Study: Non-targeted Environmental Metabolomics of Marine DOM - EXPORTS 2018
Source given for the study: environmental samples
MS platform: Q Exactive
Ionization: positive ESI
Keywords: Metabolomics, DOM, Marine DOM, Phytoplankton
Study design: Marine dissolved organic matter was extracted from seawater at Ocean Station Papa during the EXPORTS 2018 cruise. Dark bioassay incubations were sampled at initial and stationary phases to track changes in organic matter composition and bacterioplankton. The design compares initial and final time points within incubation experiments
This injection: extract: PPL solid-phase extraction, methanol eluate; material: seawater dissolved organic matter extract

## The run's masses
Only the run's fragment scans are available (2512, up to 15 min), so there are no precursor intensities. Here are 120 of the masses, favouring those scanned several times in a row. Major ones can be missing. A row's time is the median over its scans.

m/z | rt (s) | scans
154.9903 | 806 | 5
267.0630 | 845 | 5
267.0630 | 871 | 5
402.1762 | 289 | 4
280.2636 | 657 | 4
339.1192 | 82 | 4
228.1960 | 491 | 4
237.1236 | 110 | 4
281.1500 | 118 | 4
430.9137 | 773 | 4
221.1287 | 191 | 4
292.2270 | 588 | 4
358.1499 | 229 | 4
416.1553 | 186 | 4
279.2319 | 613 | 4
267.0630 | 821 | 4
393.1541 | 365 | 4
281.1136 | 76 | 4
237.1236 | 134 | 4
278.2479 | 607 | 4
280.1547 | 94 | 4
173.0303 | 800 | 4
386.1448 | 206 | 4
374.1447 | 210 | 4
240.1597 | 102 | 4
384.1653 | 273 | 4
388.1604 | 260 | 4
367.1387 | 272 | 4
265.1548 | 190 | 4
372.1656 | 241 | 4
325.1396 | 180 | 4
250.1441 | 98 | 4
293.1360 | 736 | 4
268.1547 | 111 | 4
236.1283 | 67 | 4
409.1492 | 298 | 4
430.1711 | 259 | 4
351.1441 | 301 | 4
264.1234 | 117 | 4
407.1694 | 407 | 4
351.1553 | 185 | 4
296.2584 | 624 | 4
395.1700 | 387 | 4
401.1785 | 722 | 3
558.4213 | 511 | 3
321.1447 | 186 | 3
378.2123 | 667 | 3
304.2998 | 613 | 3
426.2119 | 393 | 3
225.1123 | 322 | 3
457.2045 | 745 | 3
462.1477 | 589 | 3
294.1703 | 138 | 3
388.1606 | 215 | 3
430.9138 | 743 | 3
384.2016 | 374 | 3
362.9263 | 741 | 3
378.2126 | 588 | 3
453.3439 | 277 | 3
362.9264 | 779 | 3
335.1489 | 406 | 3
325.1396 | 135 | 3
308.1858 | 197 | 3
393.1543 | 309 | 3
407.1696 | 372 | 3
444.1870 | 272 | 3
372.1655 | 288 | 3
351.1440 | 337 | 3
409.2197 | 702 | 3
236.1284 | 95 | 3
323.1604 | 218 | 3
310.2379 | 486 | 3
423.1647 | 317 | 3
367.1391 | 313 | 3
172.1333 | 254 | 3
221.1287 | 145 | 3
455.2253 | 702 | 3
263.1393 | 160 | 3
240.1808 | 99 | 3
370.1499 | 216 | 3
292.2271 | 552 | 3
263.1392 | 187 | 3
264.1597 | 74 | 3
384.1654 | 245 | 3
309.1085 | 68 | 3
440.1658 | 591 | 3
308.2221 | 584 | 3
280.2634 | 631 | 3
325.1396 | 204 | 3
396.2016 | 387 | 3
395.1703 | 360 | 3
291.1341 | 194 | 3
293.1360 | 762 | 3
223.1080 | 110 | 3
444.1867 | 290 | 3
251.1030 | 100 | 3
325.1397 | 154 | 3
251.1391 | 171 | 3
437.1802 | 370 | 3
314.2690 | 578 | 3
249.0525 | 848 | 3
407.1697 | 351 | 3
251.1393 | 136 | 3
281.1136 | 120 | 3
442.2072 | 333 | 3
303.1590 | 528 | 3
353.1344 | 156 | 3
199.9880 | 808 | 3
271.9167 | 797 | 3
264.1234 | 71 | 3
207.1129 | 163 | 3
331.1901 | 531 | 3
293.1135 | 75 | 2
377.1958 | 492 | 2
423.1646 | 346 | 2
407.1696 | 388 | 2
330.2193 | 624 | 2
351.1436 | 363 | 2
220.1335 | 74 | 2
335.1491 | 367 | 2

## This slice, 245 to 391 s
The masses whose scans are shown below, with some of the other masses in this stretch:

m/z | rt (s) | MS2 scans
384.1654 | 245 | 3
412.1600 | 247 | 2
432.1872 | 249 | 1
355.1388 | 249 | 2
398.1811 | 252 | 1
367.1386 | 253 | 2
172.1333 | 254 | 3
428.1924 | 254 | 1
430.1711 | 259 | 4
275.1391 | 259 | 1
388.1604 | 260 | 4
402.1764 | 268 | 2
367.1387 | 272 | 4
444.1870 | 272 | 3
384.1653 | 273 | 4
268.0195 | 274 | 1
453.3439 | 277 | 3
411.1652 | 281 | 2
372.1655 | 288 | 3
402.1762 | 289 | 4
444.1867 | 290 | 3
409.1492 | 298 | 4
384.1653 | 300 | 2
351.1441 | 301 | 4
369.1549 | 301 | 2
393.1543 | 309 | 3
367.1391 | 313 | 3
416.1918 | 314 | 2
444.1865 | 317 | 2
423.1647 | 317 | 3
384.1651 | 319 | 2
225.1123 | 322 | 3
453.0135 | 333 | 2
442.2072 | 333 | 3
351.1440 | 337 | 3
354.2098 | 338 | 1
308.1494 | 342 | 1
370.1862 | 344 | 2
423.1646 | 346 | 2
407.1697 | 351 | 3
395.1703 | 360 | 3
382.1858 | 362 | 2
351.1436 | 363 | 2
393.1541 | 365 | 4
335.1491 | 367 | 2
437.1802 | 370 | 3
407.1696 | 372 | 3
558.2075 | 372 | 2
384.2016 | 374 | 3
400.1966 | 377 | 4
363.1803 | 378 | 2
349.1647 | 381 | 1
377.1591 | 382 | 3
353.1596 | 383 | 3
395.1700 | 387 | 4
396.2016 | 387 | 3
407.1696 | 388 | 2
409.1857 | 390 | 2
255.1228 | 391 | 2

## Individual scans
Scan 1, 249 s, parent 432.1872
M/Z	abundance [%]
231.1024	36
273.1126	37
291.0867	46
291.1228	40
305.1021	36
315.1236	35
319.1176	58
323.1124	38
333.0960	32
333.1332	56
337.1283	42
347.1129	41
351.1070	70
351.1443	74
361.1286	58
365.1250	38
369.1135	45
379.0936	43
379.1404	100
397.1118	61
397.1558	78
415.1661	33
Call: Likely formula C19H26O10 ([M+NH4]+, ion C19H30NO10+).
Assigned peaks:
  231.1024 = C14H15O3+
  273.1126 = C16H17O4+
  291.1228 = C16H19O5+
  305.1021 = C16H17O6+
  315.1236 = C18H19O5+
  319.1176 = C17H19O6+
  323.1124 = C16H19O7+
  333.0960 = C17H17O7+
  333.1332 = C18H21O6+
  337.1283 = C17H21O7+
  347.1129 = C18H19O7+
  351.1070 = C17H19O8+
  351.1443 = C18H23O7+
  361.1286 = C19H21O7+

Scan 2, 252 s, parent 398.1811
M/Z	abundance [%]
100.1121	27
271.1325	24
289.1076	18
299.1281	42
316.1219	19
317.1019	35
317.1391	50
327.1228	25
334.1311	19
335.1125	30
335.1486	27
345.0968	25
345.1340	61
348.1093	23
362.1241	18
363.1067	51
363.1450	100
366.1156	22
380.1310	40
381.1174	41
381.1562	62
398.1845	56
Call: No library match. Formula: undetermined. Neutral losses: H2O + NH3 to 363.1450. Fragments with one fitting formula: 100.1121 C6H14N+.

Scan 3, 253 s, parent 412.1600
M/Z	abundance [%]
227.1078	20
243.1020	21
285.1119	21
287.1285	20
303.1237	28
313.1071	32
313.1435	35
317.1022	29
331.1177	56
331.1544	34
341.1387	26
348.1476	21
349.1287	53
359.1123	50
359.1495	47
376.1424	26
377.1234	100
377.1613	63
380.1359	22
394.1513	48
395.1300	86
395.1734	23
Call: Likely formula C19H22O9 ([M+NH4]+, ion C19H26NO9+).
Assigned peaks:
  243.1020 = C15H15O3+
  285.1119 = C17H17O4+
  287.1285 = C17H19O4+
  303.1237 = C17H19O5+
  313.1071 = C18H17O5+
  317.1022 = C17H17O6+
  331.1177 = C18H19O6+
  349.1287 = C18H21O7+ (loss of CH5NO2)
  359.1123 = C19H19O7+ (loss of 2 H2O + NH3)
  377.1234 = C19H21O8+ (loss of H2O + NH3)

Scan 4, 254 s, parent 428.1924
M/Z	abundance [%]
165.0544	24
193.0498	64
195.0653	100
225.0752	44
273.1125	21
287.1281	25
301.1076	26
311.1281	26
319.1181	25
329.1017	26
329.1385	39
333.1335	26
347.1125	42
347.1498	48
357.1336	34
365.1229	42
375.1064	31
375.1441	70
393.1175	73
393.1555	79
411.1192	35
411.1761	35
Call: Likely formula C20H26O9 ([M+NH4]+, ion C20H30NO9+). A better scan would help confirm this.
Assigned peaks:
  165.0544 = C9H9O3+
  193.0498 = C10H9O4+
  195.0653 = C10H11O4+
  225.0752 = C11H13O5+
  287.1281 = C17H19O4+
  301.1076 = C17H17O5+
  311.1281 = C19H19O4+
  319.1181 = C17H19O6+
  329.1017 = C18H17O6+
  329.1385 = C19H21O5+
  333.1335 = C18H21O6+
  347.1125 = C18H19O7+
  347.1498 = C19H23O6+
  357.1336 = C20H21O6+
  365.1229 = C18H21O8+
  375.1441 = C20H23O7+ (loss of 2 H2O + NH3)
  393.1555 = C20H25O8+ (loss of H2O + NH3)

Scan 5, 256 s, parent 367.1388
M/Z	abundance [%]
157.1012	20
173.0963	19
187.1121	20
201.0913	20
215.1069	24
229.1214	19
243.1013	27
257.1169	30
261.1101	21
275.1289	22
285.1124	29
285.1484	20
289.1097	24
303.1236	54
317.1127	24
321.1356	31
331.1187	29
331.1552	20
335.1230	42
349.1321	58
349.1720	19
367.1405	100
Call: Likely formula C18H22O8 ([M+H]+, ion C18H23O8+).
Assigned peaks:
  157.1012 = C12H13+
  173.0963 = C12H13O+
  187.1121 = C13H15O+
  201.0913 = C13H13O2+
  215.1069 = C14H15O2+
  243.1013 = C15H15O3+
  257.1169 = C16H17O3+
  275.1289 = C16H19O4+ (loss of C2H4O4)
  285.1124 = C17H17O4+
  303.1236 = C17H19O5+ (loss of CH2O2 + H2O)
  331.1187 = C18H19O6+ (loss of 2 H2O)
  367.1405 = C18H23O8+ (precursor)

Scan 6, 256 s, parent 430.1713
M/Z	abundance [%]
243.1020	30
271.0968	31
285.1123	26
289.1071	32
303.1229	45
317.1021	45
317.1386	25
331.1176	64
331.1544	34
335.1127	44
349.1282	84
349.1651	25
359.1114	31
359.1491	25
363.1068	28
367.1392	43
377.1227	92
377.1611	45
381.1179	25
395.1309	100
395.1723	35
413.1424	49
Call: Likely formula C19H24O10 ([M+NH4]+, ion C19H28NO10+).
Assigned peaks:
  271.0968 = C16H15O4+
  285.1123 = C17H17O4+
  289.1071 = C16H17O5+
  303.1229 = C17H19O5+
  317.1021 = C17H17O6+
  317.1386 = C18H21O5+
  331.1176 = C18H19O6+
  335.1127 = C17H19O7+
  349.1282 = C18H21O7+
  363.1068 = C18H19O8+
  367.1392 = C18H23O8+ (loss of CH5NO2)
  377.1227 = C19H21O8+ (loss of 2 H2O + NH3)
  381.1179 = C18H21O9+

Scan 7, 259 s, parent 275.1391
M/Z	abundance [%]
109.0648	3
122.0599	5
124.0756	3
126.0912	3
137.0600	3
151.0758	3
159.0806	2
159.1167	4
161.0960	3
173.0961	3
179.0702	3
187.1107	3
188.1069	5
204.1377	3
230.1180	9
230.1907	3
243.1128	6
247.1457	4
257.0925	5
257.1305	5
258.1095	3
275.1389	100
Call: Likely formula C15H18N2O3 ([M+H]+, ion C15H19N2O3+).
Assigned peaks:
  109.0648 = C7H9O+
  122.0599 = C7H8NO+
  124.0756 = C7H10NO+
  126.0912 = C7H12NO+
  137.0600 = C8H9O2+
  151.0758 = C9H11O2+
  159.0806 = C11H11O+
  159.1167 = C12H15+
  161.0960 = C11H13O+
  173.0961 = C12H13O+
  179.0702 = C10H11O3+ (loss of C5H8N2)
  188.1069 = C12H14NO+ (loss of C3H5NO2)
  204.1377 = C13H18NO+ (loss of C2HNO2)
  230.1180 = C14H16NO2+ (loss of CH3NO)
  243.1128 = C14H15N2O2+ (loss of CH4O)
  275.1389 = C15H19N2O3+ (precursor)

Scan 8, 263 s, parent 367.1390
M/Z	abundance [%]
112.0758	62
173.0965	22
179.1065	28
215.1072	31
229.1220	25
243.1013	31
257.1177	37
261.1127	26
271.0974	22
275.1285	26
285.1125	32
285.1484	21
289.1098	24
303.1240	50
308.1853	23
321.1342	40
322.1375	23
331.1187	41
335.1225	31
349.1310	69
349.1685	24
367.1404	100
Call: Likely formula C18H22O8 ([M+H]+, ion C18H23O8+).
Assigned peaks:
  173.0965 = C12H13O+
  179.1065 = C11H15O2+
  215.1072 = C14H15O2+
  229.1220 = C15H17O2+
  243.1013 = C15H15O3+
  257.1177 = C16H17O3+
  261.1127 = C15H17O4+
  271.0974 = C16H15O4+
  275.1285 = C16H19O4+ (loss of C2H4O4)
  285.1125 = C17H17O4+
  321.1342 = C17H21O6+ (loss of CH2O2)
  331.1187 = C18H19O6+ (loss of 2 H2O)
  367.1404 = C18H23O8+ (precursor)

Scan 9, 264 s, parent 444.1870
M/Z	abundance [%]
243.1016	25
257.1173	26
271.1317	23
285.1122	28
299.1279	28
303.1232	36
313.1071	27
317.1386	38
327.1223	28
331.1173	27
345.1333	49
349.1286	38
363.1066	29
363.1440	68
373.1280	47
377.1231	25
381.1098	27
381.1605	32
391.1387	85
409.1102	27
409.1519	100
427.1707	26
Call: Likely formula C20H26O10 ([M+NH4]+, ion C20H30NO10+).
Assigned peaks:
  243.1016 = C15H15O3+
  285.1122 = C17H17O4+
  299.1279 = C18H19O4+
  303.1232 = C17H19O5+
  313.1071 = C18H17O5+
  317.1386 = C18H21O5+
  327.1223 = C19H19O5+
  331.1173 = C18H19O6+
  345.1333 = C19H21O6+
  349.1286 = C18H21O7+
  363.1066 = C18H19O8+
  363.1440 = C19H23O7+
  373.1280 = C20H21O7+
  377.1231 = C19H21O8+
  391.1387 = C20H23O8+ (loss of 2 H2O + NH3)

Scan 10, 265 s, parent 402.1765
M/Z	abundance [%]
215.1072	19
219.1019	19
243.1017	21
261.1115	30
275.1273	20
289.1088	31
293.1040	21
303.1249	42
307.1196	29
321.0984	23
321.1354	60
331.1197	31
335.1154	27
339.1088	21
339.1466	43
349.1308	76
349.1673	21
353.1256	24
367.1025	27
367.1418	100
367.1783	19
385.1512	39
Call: Ion formula C18H28NO9+; adduct and structure open. A better scan would help confirm this.

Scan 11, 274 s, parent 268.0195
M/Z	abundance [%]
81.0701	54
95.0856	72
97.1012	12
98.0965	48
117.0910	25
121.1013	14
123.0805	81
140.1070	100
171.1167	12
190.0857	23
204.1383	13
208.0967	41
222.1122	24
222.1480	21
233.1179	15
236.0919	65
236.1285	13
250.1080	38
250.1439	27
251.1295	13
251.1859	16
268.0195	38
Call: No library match. Formula: undetermined.

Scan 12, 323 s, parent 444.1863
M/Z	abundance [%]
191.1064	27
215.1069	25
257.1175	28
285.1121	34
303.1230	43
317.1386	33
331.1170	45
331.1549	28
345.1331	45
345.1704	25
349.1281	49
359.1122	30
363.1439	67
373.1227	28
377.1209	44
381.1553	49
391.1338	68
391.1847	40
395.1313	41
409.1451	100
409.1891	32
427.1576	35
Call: Ion formula C20H30NO10+; adduct and structure open.
Assigned peaks:
  191.1064 = C12H15O2+
  215.1069 = C14H15O2+
  285.1121 = C17H17O4+
  303.1230 = C17H19O5+
  317.1386 = C18H21O5+
  331.1170 = C18H19O6+
  331.1549 = C19H23O5+
  345.1331 = C19H21O6+
  349.1281 = C18H21O7+
  359.1122 = C19H19O7+
  363.1439 = C19H23O7+
  381.1553 = C19H25O8+ (loss of CH5NO2)
  391.1847 = C17H29NO9+•

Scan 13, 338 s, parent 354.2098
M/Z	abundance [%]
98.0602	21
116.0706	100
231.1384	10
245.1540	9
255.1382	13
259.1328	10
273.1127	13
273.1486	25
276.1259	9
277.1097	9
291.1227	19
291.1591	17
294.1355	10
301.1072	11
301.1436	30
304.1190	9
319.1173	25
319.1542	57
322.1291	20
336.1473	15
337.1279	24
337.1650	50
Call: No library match. Formula: undetermined. Fragments with one fitting formula: 116.0706 C5H10NO2+, 98.0602 C5H8NO+.

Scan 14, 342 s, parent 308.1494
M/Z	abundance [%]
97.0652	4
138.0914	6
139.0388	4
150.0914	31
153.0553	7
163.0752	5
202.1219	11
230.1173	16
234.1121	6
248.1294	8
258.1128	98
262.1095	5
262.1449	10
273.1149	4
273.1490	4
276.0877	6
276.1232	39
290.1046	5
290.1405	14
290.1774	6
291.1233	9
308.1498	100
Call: Likely formula C16H21NO5 ([M+H]+, ion C16H22NO5+).
Assigned peaks:
  138.0914 = C8H12NO+
  139.0388 = C7H7O3+
  150.0914 = C9H12NO+
  153.0553 = C8H9O3+
  163.0752 = C10H11O2+
  202.1219 = C13H16NO+
  230.1173 = C14H16NO2+ (loss of C2H6O3)
  234.1121 = C13H16NO3+ (loss of C3H6O2)
  258.1128 = C15H16NO3+
  262.1449 = C15H20NO3+ (loss of CH2O2)
  276.1232 = C15H18NO4+ (loss of CH4O)
  291.1233 = C16H19O5+ (loss of NH3)
  308.1498 = C16H22NO5+ (precursor)

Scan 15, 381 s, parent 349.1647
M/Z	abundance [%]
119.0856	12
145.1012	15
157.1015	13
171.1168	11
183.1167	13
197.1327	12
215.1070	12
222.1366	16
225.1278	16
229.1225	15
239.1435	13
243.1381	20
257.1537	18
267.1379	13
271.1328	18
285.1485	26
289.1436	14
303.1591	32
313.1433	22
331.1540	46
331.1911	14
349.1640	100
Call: Ion formula C19H25O6+; adduct and structure open.
Assigned peaks:
  119.0856 = C9H11+
  145.1012 = C11H13+
  157.1015 = C12H13+
  171.1168 = C13H15+
  183.1167 = C14H15+
  197.1327 = C15H17+
  215.1070 = C14H15O2+
  225.1278 = C16H17O+
  229.1225 = C15H17O2+
  239.1435 = C17H19O+
  243.1381 = C16H19O2+
  257.1537 = C17H21O2+ (loss of C2H4O4)
  267.1379 = C18H19O2+
  271.1328 = C17H19O3+ (loss of C2H6O3)
  285.1485 = C18H21O3+ (loss of CH2O2 + H2O)
  289.1436 = C17H21O4+ (loss of C2H4O2)
  303.1591 = C18H23O4+ (loss of CH2O2)
  313.1433 = C19H21O4+ (loss of 2 H2O)
  331.1540 = C19H23O5+ (loss of H2O)
  349.1640 = C19H25O6+ (precursor)

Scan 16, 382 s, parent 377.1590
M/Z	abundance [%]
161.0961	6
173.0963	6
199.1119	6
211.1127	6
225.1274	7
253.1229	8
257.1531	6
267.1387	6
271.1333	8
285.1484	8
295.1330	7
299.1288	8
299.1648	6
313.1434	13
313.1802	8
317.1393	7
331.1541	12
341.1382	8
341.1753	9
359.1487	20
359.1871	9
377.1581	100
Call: Ion formula C20H25O7+; adduct and structure open.
Assigned peaks:
  161.0961 = C11H13O+
  173.0963 = C12H13O+
  199.1119 = C14H15O+
  211.1127 = C15H15O+
  225.1274 = C16H17O+
  253.1229 = C17H17O2+
  257.1531 = C17H21O2+
  267.1387 = C18H19O2+
  271.1333 = C17H19O3+
  285.1484 = C18H21O3+ (loss of C2H4O4)
  295.1330 = C19H19O3+
  299.1288 = C18H19O4+ (loss of C2H6O3)
  299.1648 = C19H23O3+ (loss of CH2O4)
  313.1434 = C19H21O4+ (loss of CH2O2 + H2O)
  317.1393 = C18H21O5+ (loss of C2H4O2)
  331.1541 = C19H23O5+ (loss of CH2O2)
  341.1382 = C20H21O5+ (loss of 2 H2O)
  359.1487 = C20H23O6+ (loss of H2O)
  377.1581 = C20H25O7+ (precursor)

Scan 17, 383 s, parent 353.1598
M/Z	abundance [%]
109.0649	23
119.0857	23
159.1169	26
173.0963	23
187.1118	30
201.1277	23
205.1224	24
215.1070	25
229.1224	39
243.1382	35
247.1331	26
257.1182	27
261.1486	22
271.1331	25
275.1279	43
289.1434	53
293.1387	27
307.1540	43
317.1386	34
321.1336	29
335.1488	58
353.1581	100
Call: Ion formula C18H25O7+; adduct and structure open.
Assigned peaks:
  109.0649 = C7H9O+
  119.0857 = C9H11+
  159.1169 = C12H15+
  173.0963 = C12H13O+
  187.1118 = C13H15O+
  201.1277 = C14H17O+
  205.1224 = C13H17O2+
  215.1070 = C14H15O2+
  229.1224 = C15H17O2+
  243.1382 = C16H19O2+
  247.1331 = C15H19O3+
  257.1182 = C16H17O3+
  261.1486 = C16H21O3+ (loss of C2H4O4)
  271.1331 = C17H19O3+
  275.1279 = C16H19O4+ (loss of C2H6O3)
  289.1434 = C17H21O4+ (loss of CH2O2 + H2O)
  293.1387 = C16H21O5+ (loss of C2H4O2)
  307.1540 = C17H23O5+ (loss of CH2O2)
  317.1386 = C18H21O5+ (loss of 2 H2O)
  321.1336 = C17H21O6+ (loss of CH4O)
  335.1488 = C18H23O6+ (loss of H2O)
  353.1581 = C18H25O7+ (precursor)

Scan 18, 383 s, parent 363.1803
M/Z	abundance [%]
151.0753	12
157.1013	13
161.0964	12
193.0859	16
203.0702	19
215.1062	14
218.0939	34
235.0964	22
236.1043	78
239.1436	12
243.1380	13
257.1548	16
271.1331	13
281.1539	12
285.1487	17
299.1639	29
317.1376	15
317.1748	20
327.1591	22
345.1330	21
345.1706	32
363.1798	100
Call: Ion formula C20H27O6+; adduct and structure open.
Assigned peaks:
  151.0753 = C9H11O2+
  157.1013 = C12H13+
  161.0964 = C11H13O+
  193.0859 = C11H13O3+
  203.0702 = C12H11O3+
  215.1062 = C14H15O2+
  218.0939 = C13H14O3+•
  235.0964 = C13H15O4+
  236.1043 = C13H16O4+•
  239.1436 = C17H19O+
  243.1380 = C16H19O2+
  271.1331 = C17H19O3+ (loss of C3H8O3)
  281.1539 = C19H21O2+
  285.1487 = C18H21O3+ (loss of C2H6O3)
  299.1639 = C19H23O3+ (loss of CH2O2 + H2O)
  317.1376 = C18H21O5+ (loss of C2H6O)
  317.1748 = C19H25O4+ (loss of CH2O2)
  327.1591 = C20H23O4+ (loss of 2 H2O)
  345.1706 = C20H25O5+ (loss of H2O)
  363.1798 = C20H27O6+ (precursor)

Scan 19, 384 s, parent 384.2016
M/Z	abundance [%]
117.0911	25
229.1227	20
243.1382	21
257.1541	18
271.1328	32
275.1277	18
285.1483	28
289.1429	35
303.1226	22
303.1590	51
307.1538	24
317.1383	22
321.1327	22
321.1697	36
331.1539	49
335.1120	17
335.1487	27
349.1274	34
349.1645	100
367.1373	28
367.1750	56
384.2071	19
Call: Likely formula C19H26O7 ([M+NH4]+, ion C19H30NO7+).
Assigned peaks:
  117.0911 = C6H13O2+
  243.1382 = C16H19O2+
  257.1541 = C17H21O2+
  271.1328 = C17H19O3+
  275.1277 = C16H19O4+
  285.1483 = C18H21O3+
  289.1429 = C17H21O4+
  303.1226 = C17H19O5+
  303.1590 = C18H23O4+
  307.1538 = C17H23O5+ (loss of C2H7NO2)
  317.1383 = C18H21O5+
  321.1327 = C17H21O6+
  321.1697 = C18H25O5+ (loss of CH5NO2)
  331.1539 = C19H23O5+ (loss of 2 H2O + NH3)
  335.1487 = C18H23O6+
  349.1645 = C19H25O6+ (loss of H2O + NH3)
  367.1750 = C19H27O7+ (loss of NH3)

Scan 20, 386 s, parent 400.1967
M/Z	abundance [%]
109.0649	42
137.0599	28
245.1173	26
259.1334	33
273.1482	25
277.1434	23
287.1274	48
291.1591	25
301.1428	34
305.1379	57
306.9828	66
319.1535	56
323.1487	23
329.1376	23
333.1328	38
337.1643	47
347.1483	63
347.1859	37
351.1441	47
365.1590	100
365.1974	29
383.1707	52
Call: Likely formula C19H26O8 ([M+NH4]+, ion C19H30NO8+).
Assigned peaks:
  109.0649 = C7H9O+
  137.0599 = C8H9O2+
  259.1334 = C16H19O3+
  273.1482 = C17H21O3+
  277.1434 = C16H21O4+
  287.1274 = C17H19O4+
  291.1591 = C17H23O4+
  301.1428 = C18H21O4+
  305.1379 = C17H21O5+
  319.1535 = C18H23O5+
  323.1487 = C17H23O6+ (loss of C2H7NO2)
  329.1376 = C19H21O5+
  333.1328 = C18H21O6+
  337.1643 = C18H25O6+ (loss of CH5NO2)
  347.1483 = C19H23O6+ (loss of 2 H2O + NH3)
  351.1441 = C18H23O7+
  365.1590 = C19H25O7+ (loss of H2O + NH3)
  383.1707 = C19H27O8+ (loss of NH3)

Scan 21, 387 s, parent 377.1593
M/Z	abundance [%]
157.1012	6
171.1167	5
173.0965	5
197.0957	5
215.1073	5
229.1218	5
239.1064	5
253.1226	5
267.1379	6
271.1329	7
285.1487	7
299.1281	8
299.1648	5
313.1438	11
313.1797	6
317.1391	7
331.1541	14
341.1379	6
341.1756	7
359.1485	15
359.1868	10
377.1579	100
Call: Ion formula C20H25O7+; adduct and structure open.
Assigned peaks:
  157.1012 = C12H13+
  171.1167 = C13H15+
  173.0965 = C12H13O+
  197.0957 = C14H13O+
  215.1073 = C14H15O2+
  229.1218 = C15H17O2+
  239.1064 = C16H15O2+
  253.1226 = C17H17O2+
  267.1379 = C18H19O2+
  271.1329 = C17H19O3+
  285.1487 = C18H21O3+ (loss of C2H4O4)
  299.1281 = C18H19O4+ (loss of C2H6O3)
  299.1648 = C19H23O3+ (loss of CH2O4)
  313.1438 = C19H21O4+ (loss of CH2O2 + H2O)
  317.1391 = C18H21O5+ (loss of C2H4O2)
  331.1541 = C19H23O5+ (loss of CH2O2)
  341.1379 = C20H21O5+ (loss of 2 H2O)
  359.1485 = C20H23O6+ (loss of H2O)
  377.1579 = C20H25O7+ (precursor)

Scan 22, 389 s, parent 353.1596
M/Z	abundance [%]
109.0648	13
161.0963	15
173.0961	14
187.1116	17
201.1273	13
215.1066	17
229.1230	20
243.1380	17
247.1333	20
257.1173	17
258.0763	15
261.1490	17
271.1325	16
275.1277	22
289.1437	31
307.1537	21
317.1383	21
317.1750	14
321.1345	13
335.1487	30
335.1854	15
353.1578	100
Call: Ion formula C18H25O7+; adduct and structure open.
Assigned peaks:
  109.0648 = C7H9O+
  161.0963 = C11H13O+
  173.0961 = C12H13O+
  187.1116 = C13H15O+
  201.1273 = C14H17O+
  215.1066 = C14H15O2+
  229.1230 = C15H17O2+
  243.1380 = C16H19O2+
  247.1333 = C15H19O3+
  257.1173 = C16H17O3+
  261.1490 = C16H21O3+ (loss of C2H4O4)
  271.1325 = C17H19O3+
  275.1277 = C16H19O4+ (loss of C2H6O3)
  289.1437 = C17H21O4+ (loss of CH2O2 + H2O)
  307.1537 = C17H23O5+ (loss of CH2O2)
  317.1383 = C18H21O5+ (loss of 2 H2O)
  335.1487 = C18H23O6+ (loss of H2O)
  353.1578 = C18H25O7+ (precursor)

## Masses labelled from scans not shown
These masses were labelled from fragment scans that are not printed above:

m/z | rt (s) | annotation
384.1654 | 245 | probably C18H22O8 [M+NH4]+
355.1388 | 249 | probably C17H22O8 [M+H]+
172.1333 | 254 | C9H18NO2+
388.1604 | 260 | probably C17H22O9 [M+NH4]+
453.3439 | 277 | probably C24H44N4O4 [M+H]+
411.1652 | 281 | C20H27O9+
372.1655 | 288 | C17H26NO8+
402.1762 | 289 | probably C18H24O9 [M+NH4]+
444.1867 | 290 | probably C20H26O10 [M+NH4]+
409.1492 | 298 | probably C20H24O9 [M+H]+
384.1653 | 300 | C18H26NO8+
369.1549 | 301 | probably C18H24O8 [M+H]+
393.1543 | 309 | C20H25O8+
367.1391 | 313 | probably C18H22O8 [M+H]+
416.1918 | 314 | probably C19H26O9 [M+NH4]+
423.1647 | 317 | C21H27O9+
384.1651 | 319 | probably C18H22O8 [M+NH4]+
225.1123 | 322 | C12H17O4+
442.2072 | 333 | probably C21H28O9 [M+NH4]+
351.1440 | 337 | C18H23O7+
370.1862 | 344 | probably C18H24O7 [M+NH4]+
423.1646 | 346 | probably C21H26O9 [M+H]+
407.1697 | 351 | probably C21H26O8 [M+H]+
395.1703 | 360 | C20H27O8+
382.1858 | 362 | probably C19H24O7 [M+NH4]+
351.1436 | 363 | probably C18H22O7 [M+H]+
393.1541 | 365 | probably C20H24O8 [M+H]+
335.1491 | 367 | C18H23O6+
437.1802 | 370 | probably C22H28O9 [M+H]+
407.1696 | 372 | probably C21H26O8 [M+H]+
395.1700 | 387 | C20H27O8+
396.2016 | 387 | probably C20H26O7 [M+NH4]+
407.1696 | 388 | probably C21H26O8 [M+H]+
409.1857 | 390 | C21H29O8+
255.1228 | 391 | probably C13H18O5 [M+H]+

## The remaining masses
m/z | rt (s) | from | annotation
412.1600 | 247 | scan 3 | probably C19H22O9 [M+NH4]+
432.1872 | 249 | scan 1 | probably C19H26O10 [M+NH4]+
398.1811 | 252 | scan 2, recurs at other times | unknown (perhaps background, or a peak's tail)
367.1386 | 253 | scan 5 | probably C18H22O8 [M+H]+
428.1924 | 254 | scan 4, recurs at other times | probably C20H26O9 [M+NH4]+ (perhaps background, or a peak's tail)
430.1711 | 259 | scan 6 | probably C19H24O10 [M+NH4]+
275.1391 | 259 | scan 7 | probably C15H18N2O3 [M+H]+
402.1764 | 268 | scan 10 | probably C18H28NO9+
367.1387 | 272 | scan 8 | probably C18H22O8 [M+H]+
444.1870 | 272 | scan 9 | probably C20H26O10 [M+NH4]+
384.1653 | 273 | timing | probably [M+NH4]+ of the molecule that gives 367.1387 (C18H22O8)
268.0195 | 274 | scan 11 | unknown
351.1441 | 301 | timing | probably [M+H-H2O]+ of the molecule that gives 369.1549 (C18H24O8)
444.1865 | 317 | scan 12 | C20H30NO10+
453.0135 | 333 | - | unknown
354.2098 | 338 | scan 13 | unknown
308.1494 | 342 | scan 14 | probably C16H21NO5 [M+H]+
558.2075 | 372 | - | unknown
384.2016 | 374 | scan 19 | probably C19H26O7 [M+NH4]+
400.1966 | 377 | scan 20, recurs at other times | probably C19H26O8 [M+NH4]+ (perhaps background, or a peak's tail)
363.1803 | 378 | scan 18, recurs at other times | C20H27O6+ (perhaps background, or a peak's tail)
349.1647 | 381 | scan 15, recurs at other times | C19H25O6+ (perhaps background, or a peak's tail)
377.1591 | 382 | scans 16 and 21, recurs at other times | C20H25O7+ (perhaps background, or a peak's tail)
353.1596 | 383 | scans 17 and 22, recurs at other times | C18H25O7+ (perhaps background, or a peak's tail)

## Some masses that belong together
- At 272 s, 2 masses probably come from one molecule, C18H22O8: 367.1387 [M+H]+ and 384.1653 [M+NH4]+.
- At 301 s, 2 masses probably come from one molecule, C18H24O8: 369.1549 [M+H]+ and 351.1441 [M+H-H2O]+.